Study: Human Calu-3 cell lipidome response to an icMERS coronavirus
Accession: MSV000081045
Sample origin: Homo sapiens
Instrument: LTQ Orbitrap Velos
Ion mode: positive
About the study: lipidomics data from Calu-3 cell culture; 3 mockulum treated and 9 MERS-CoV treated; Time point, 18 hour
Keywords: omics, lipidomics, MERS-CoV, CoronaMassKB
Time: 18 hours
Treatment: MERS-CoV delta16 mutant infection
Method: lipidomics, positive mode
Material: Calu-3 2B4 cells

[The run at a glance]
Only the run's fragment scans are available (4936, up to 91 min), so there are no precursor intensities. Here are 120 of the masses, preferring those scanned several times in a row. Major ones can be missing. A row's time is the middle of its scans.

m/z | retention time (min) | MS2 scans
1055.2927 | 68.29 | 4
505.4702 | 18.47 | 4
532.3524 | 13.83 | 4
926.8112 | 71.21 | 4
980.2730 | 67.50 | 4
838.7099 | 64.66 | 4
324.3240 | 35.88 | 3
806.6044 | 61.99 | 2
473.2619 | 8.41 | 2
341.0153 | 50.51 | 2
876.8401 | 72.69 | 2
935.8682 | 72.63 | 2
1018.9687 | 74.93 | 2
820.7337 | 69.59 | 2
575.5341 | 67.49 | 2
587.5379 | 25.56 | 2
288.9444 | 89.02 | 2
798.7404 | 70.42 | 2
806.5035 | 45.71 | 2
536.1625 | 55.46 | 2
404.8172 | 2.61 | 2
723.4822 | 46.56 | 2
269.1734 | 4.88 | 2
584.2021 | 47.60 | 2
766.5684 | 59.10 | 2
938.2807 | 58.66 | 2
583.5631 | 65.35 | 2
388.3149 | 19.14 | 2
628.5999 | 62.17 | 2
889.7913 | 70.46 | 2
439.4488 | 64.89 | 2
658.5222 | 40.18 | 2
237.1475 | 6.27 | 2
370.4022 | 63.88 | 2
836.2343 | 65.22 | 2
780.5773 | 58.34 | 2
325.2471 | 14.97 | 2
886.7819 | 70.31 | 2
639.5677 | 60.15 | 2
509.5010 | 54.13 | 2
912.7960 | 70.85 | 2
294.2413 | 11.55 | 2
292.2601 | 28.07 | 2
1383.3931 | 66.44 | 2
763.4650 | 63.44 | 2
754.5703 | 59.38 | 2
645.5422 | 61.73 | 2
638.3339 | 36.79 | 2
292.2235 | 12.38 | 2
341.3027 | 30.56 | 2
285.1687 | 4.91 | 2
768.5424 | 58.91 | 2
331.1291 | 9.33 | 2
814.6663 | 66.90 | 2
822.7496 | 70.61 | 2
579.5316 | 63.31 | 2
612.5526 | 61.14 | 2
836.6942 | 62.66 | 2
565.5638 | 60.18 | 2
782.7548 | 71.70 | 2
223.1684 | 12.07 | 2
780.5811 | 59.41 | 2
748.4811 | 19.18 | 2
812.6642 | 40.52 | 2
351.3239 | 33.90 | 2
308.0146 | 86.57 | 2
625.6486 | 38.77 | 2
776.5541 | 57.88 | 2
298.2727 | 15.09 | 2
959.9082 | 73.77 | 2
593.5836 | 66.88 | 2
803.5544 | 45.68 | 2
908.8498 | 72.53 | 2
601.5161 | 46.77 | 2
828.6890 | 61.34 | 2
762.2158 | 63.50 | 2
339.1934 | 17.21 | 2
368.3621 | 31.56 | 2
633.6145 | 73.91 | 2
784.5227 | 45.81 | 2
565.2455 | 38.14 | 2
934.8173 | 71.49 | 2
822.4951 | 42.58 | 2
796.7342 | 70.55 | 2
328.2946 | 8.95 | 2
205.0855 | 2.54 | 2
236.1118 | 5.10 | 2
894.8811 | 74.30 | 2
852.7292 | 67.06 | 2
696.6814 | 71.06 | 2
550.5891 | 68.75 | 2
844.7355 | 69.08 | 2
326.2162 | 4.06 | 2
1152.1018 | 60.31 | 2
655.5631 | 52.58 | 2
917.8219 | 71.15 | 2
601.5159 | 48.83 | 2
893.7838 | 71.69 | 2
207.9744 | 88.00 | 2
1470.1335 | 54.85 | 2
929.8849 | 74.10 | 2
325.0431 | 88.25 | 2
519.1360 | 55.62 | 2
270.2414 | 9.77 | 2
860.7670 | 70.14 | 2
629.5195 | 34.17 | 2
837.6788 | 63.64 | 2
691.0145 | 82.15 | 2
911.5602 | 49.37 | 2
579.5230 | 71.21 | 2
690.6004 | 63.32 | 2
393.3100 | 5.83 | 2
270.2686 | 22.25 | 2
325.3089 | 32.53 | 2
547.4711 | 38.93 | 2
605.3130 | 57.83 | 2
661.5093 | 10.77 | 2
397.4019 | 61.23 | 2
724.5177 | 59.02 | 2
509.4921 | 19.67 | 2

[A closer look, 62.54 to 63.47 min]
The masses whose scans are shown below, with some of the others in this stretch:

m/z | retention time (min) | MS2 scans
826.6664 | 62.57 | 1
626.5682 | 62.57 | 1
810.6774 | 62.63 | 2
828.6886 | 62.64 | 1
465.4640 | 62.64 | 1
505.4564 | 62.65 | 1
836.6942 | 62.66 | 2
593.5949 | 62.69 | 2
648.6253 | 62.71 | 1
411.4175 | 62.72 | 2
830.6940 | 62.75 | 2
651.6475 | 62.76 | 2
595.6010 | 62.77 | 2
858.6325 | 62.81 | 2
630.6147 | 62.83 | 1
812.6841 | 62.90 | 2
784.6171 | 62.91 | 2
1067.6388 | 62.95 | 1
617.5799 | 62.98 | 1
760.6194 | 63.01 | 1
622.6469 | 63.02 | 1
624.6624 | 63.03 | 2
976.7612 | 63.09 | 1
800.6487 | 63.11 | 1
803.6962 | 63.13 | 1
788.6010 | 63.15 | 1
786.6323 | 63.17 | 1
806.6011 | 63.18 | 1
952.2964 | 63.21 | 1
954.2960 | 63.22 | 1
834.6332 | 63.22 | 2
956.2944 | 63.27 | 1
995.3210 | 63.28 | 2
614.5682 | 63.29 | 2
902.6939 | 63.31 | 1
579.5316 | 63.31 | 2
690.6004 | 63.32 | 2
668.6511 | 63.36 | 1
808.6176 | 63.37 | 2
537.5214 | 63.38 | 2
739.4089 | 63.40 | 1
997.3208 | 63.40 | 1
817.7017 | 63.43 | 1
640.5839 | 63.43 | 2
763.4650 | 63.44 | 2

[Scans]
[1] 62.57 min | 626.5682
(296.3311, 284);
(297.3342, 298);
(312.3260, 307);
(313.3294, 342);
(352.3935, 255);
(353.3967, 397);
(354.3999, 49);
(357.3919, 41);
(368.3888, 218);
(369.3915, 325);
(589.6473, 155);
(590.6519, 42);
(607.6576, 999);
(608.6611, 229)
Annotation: Tentative composition C38H76NO5+. A better scan would help confirm this.

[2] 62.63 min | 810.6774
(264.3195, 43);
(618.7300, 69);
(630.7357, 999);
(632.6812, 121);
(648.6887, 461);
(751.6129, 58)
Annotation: Ion formula C48H92NO8+; adduct and structure open. A better scan would help confirm this. Much of the strong signal is not assigned to this ion.

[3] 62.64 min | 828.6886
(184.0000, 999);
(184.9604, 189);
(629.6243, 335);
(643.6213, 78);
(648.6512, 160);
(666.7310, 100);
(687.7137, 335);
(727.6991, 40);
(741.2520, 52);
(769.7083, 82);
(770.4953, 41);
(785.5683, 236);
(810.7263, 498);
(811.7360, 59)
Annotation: Tentative composition C48H94NO9+. A better scan would help confirm this.

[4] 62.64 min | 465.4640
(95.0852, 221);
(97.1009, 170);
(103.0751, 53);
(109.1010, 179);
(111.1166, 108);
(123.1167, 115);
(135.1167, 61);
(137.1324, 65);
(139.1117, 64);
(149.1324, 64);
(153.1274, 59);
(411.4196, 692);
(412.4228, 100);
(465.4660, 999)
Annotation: Tentative composition C31H61O2+. Another ion of the same compound would help confirm this. (p = 0.56).
Peaks: 95.0852 C7H11+ | 97.1009 C7H13+ | 103.0751 C5H11O2+ | 109.1010 C8H13+ | 111.1166 C8H15+ | 123.1167 C9H15+ | 135.1167 C10H15+ | 137.1324 C10H17+ | 139.1117 C9H15O+ | 149.1324 C11H17+ | 153.1274 C10H17O+ | 411.4196 C27H55O2+ (loss of C4H6) | 465.4660 C31H61O2+ precursor

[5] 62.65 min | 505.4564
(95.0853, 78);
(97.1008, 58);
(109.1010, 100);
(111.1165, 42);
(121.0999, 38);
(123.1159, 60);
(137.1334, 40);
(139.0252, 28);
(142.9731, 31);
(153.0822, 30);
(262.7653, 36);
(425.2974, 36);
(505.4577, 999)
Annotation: Tentative composition C31H62NaO3+. Another ion of the same compound would help confirm this. (p = 0.77).
Peaks: 95.0853 C7H11+ | 97.1008 C7H13+ | 109.1010 C8H13+ | 111.1165 C8H15+ | 123.1159 C9H15+ | 505.4577 C31H62NaO3+ precursor

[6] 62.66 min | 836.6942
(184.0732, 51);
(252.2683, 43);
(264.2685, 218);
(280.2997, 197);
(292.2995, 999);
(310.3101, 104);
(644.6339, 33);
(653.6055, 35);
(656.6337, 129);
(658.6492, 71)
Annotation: A weak lead: HexCer 44:3;O2, C50H93NO8, [M+H]+. (p = 0.65).
Peaks: 252.2683 C17H34N+ | 264.2685 C18H34N+ | 280.2997 C19H38N+ | 292.2995 C20H38N+ | 310.3101 C20H40NO+ | 656.6337 C44H82NO2+ (loss of C6H12O6) | 658.6492 C44H84NO2+ (loss of C6H10O6)

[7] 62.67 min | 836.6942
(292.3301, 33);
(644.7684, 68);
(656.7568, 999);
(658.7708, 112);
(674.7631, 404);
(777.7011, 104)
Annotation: Ion formula C50H94NO8+; adduct and structure open. A better scan would help confirm this. Much of the strong signal is not assigned to this ion.

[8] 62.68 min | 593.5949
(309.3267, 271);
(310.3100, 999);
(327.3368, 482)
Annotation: [M+H]+ of C38H76N2O2; probably CCCCCCCCCCCCCCCCCC(=O)NCCNC(=O)CCCCCCCCCCCCCCCCC or a near isomer. (p = 0.75). Class: Fatty Acyls.
Peaks: 309.3267 C20H41N2+ | 310.3100 C20H40NO+ | 327.3368 C20H43N2O+

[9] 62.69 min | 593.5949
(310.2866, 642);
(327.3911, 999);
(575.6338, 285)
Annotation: Tentative composition C38H77N2O2+. A better scan would help confirm this. Much of the strong signal is not assigned to this ion.

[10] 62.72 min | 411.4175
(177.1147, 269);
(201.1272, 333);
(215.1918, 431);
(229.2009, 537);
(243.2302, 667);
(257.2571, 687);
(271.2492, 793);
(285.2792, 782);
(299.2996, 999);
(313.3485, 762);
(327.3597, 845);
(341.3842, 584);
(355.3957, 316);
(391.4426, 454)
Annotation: Tentative composition C27H55O2+. A better scan would help confirm this. Much of the strong signal is not assigned to this ion.

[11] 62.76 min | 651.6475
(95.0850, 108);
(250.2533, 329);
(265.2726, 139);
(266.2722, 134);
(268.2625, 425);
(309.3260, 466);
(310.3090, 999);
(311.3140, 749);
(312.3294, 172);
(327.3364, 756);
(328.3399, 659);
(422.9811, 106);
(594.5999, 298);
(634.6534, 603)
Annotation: Likely inorganic or metal-containing ion. A better scan would help confirm this. (p = 0.78)

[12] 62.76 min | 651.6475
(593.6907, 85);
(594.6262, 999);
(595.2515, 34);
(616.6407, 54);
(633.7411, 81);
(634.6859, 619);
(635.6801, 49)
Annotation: Likely inorganic or metal-containing ion. (p = 0.65)

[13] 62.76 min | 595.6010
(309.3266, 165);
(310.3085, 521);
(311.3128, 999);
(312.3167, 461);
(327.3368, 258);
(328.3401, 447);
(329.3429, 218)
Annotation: Tentative composition C38H77N2O2+. The selected precursor is its M+2 isotope peak.

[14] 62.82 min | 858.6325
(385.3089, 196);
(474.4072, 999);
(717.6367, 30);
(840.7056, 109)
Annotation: Ion formula C51H89NO7P+; adduct and structure open. (p = 0.95). Class: Glycerophospholipids. A better scan would help confirm this.
Peaks: 385.3089 C26H41O2+

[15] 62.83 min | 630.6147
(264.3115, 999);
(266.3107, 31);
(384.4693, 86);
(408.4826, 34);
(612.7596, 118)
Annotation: Ion formula C42H80NO2+; adduct and structure open. A better scan would help confirm this. Much of the strong signal is not assigned to this ion.

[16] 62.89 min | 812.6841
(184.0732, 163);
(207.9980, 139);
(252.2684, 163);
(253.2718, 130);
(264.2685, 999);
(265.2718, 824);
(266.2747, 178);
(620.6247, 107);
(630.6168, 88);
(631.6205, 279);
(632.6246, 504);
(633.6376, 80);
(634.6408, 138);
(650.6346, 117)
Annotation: Neutral losses: C6H10O5 to 650.6346, C6H12O6 to 632.6246.

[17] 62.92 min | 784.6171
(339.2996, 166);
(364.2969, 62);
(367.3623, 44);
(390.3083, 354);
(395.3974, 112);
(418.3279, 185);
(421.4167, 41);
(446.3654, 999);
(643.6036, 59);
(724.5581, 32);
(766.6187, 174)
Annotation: Tentative composition C45H87NO7P+. (p = 0.75).
Peaks: 364.2969 C19H43NO3P+ | 643.6036 C43H79O3+ (loss of C2H8NO4P)

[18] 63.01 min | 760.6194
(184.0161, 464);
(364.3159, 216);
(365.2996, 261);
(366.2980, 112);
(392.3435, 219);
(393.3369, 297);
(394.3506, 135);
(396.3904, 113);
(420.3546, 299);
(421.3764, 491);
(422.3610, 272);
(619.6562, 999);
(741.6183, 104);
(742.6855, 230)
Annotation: Tentative composition C43H87NO7P+. A better scan would help confirm this.

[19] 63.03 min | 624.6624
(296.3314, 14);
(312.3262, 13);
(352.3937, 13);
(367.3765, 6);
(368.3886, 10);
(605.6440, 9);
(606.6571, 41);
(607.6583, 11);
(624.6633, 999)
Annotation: Likely formula C41H85NO2 ([M+H]+, ion C41H86NO2+). (p = 0.72).
Peaks: 296.3314 C20H42N+ | 312.3262 C20H42NO+ | 352.3937 C24H50N+ | 368.3886 C24H50NO+ | 624.6633 C41H86NO2+ precursor

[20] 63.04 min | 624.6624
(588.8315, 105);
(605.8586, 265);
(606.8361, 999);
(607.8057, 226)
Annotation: Tentative composition C41H86NO2+. A better scan would help confirm this.

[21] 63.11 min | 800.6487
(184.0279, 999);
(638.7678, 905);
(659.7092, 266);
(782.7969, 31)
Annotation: Tentative composition C46H91NO7P+. A better scan would help confirm this. Much of the strong signal is not assigned to this ion.

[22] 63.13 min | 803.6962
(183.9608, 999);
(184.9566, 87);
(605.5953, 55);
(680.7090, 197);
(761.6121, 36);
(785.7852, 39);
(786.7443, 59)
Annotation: Ion formula C46H96N2O6P+; adduct and structure open. A better scan would help confirm this. Much of the strong signal is not assigned to this ion.

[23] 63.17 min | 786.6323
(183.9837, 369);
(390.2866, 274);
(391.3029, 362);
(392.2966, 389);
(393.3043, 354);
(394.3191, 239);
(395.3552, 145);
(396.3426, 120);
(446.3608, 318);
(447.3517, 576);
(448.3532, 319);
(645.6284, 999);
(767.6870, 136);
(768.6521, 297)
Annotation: Tentative composition C45H89NO7P+.

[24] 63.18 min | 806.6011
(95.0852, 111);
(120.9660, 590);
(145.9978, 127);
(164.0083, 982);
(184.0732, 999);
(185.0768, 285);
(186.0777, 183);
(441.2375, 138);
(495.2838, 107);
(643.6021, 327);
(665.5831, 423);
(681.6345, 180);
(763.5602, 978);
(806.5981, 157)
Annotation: Tentative composition C45H86NNaO7P+. (p = 0.65). Class: Glycerophospholipids.
Peaks: 95.0852 C7H11+ | 145.9978 C2H6NNaO3P+ | 164.0083 C2H8NNaO4P+ | 441.2375 C21H39NaO6P+ | 495.2838 C25H45NaO6P+ | 665.5831 C43H78NaO3+ (loss of C2H8NO4P) | 763.5602 C43H81NaO7P+ (loss of C2H5N) | 806.5981 C45H86NNaO7P+ precursor

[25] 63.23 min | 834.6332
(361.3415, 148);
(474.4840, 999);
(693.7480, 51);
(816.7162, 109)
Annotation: Ion formula C49H89NO7P+; adduct and structure open. A better scan would help confirm this.

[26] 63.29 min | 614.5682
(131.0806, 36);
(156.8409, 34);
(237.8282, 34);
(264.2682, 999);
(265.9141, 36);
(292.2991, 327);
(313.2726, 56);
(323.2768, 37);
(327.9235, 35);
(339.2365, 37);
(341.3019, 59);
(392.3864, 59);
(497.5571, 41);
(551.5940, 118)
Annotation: Ion formula C37H76NO5+; adduct and structure open. A better scan would help confirm this. (p = 0.93).
Peaks: 264.2682 C18H34N+ | 292.2991 C20H38N+ | 313.2726 C19H37O3+

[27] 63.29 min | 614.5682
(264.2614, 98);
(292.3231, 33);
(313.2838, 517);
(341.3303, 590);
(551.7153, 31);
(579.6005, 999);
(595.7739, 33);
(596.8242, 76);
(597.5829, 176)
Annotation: Tentative composition C37H76NO5+. A better scan would help confirm this. Much of the strong signal is not assigned to this ion.

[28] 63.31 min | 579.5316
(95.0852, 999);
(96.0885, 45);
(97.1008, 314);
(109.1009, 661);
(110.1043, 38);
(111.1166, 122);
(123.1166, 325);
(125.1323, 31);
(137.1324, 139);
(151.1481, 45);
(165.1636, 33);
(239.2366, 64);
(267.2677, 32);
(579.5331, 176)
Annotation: Tentative composition C37H71O4+.
Peaks: 95.0852 C7H11+ | 97.1008 C7H13+ | 109.1009 C8H13+ | 111.1166 C8H15+ | 123.1166 C9H15+ | 137.1324 C10H17+ | 151.1481 C11H19+ | 239.2366 C16H31O+ | 579.5331 C37H71O4+ precursor

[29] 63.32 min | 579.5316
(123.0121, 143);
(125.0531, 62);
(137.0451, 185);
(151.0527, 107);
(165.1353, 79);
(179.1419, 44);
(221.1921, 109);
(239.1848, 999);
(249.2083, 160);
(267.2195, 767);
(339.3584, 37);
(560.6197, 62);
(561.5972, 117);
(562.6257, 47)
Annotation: Ion formula C37H71O4+; adduct and structure open. A better scan would help confirm this.

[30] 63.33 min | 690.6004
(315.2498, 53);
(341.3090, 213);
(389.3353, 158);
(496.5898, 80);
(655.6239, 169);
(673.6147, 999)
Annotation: Likely inorganic or metal-containing ion. (p = 0.80)

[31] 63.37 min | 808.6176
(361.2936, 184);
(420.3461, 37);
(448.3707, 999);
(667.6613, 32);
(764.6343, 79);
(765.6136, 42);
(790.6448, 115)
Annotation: Ion formula C47H87NO7P+; adduct and structure open. (p = 0.95). Class: Glycerophospholipids. A better scan would help confirm this.
Peaks: 764.6343 C46H87NO5P+ (loss of CO2) | 765.6136 C46H86O6P+ (loss of HNCO)

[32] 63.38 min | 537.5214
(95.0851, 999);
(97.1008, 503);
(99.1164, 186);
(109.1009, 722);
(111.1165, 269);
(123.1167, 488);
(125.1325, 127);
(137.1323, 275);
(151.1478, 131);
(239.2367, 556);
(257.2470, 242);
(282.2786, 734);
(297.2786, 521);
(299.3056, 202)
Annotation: Tentative composition C35H69O3+. Another ion of the same compound would help confirm this. (p = 0.67).
Peaks: 95.0851 C7H11+ | 97.1008 C7H13+ | 99.1164 C7H15+ | 109.1009 C8H13+ | 111.1165 C8H15+ | 123.1167 C9H15+ | 125.1325 C9H17+ | 137.1323 C10H17+ | 151.1478 C11H19+ | 239.2367 C16H31O+ | 257.2470 C16H33O2+ | 297.2786 C19H37O2+

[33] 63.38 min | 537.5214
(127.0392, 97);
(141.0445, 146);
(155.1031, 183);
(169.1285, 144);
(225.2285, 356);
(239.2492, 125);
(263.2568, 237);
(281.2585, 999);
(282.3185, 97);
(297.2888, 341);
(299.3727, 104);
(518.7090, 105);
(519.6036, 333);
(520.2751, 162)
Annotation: Low-mass fragments fit 141.0445 C9H5N2+, 127.0392 C6H7O3+.

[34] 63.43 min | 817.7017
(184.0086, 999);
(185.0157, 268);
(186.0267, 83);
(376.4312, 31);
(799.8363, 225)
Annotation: Tentative composition C47H96N2O6P+. The selected precursor is its M+2 isotope peak.

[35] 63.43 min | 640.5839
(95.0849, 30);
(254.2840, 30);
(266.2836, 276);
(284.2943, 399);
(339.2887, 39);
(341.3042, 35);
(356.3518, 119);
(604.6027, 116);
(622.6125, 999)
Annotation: Ion formula C39H78NO5+; adduct and structure open. Much of the strong signal is not assigned to this ion.

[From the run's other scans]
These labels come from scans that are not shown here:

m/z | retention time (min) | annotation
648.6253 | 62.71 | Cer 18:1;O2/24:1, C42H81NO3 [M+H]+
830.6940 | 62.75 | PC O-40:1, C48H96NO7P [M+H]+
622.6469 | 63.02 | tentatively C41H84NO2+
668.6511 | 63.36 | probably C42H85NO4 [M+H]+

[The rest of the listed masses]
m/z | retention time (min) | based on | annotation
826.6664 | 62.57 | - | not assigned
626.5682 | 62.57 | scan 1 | tentatively C38H76NO5+
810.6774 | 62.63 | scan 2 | probably C48H92NO8+ (the spectrum may be mixed)
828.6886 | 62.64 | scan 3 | tentatively C48H94NO9+
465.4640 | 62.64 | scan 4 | tentatively C31H61O2+
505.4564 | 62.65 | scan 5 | tentatively C31H62NaO3+
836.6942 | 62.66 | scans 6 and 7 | tentatively HexCer 44:3;O2, C50H93NO8 [M+H]+
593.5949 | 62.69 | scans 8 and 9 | likely CCCCCCCCCCCCCCCCCC(=O)NCCNC(=O)CCCCCCCCCCCCCCCCC or an isomer, C38H76N2O2 [M+H]+, usually a lab contaminant
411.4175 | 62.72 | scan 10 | tentatively C27H55O2+ (the spectrum may be mixed)
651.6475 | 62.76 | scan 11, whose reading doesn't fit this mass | not assigned
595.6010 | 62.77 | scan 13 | perhaps an isotope peak of C38H77N2O2+
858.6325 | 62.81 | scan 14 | probably C51H89NO7P+
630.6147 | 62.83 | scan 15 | probably C42H80NO2+ (the spectrum may be mixed)
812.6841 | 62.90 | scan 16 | not assigned
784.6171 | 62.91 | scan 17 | tentatively C45H87NO7P+
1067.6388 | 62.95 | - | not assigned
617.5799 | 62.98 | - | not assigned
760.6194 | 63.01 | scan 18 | tentatively C43H87NO7P+
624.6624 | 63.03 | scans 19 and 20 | probably C41H85NO2 [M+H]+
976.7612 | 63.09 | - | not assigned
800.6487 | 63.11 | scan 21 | tentatively C46H91NO7P+ (the spectrum may be mixed)
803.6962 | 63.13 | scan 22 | probably C46H96N2O6P+ (the spectrum may be mixed)
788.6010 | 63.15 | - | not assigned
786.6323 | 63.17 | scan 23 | tentatively C45H89NO7P+
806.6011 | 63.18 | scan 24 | tentatively C45H86NNaO7P+
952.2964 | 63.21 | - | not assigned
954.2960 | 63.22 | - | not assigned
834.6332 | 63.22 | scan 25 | probably C49H89NO7P+
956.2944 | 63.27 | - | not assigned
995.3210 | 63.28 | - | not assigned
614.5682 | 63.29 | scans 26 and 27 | probably C37H76NO5+
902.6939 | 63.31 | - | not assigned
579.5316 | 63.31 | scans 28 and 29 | tentatively C37H71O4+
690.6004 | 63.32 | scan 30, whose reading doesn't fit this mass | not assigned
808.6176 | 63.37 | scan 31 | probably C47H87NO7P+
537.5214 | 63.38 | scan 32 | tentatively C35H69O3+
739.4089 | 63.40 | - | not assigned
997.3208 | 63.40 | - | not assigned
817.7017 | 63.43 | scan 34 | perhaps an isotope peak of C47H96N2O6P+
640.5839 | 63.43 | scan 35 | probably C39H78NO5+ (the spectrum may be mixed)
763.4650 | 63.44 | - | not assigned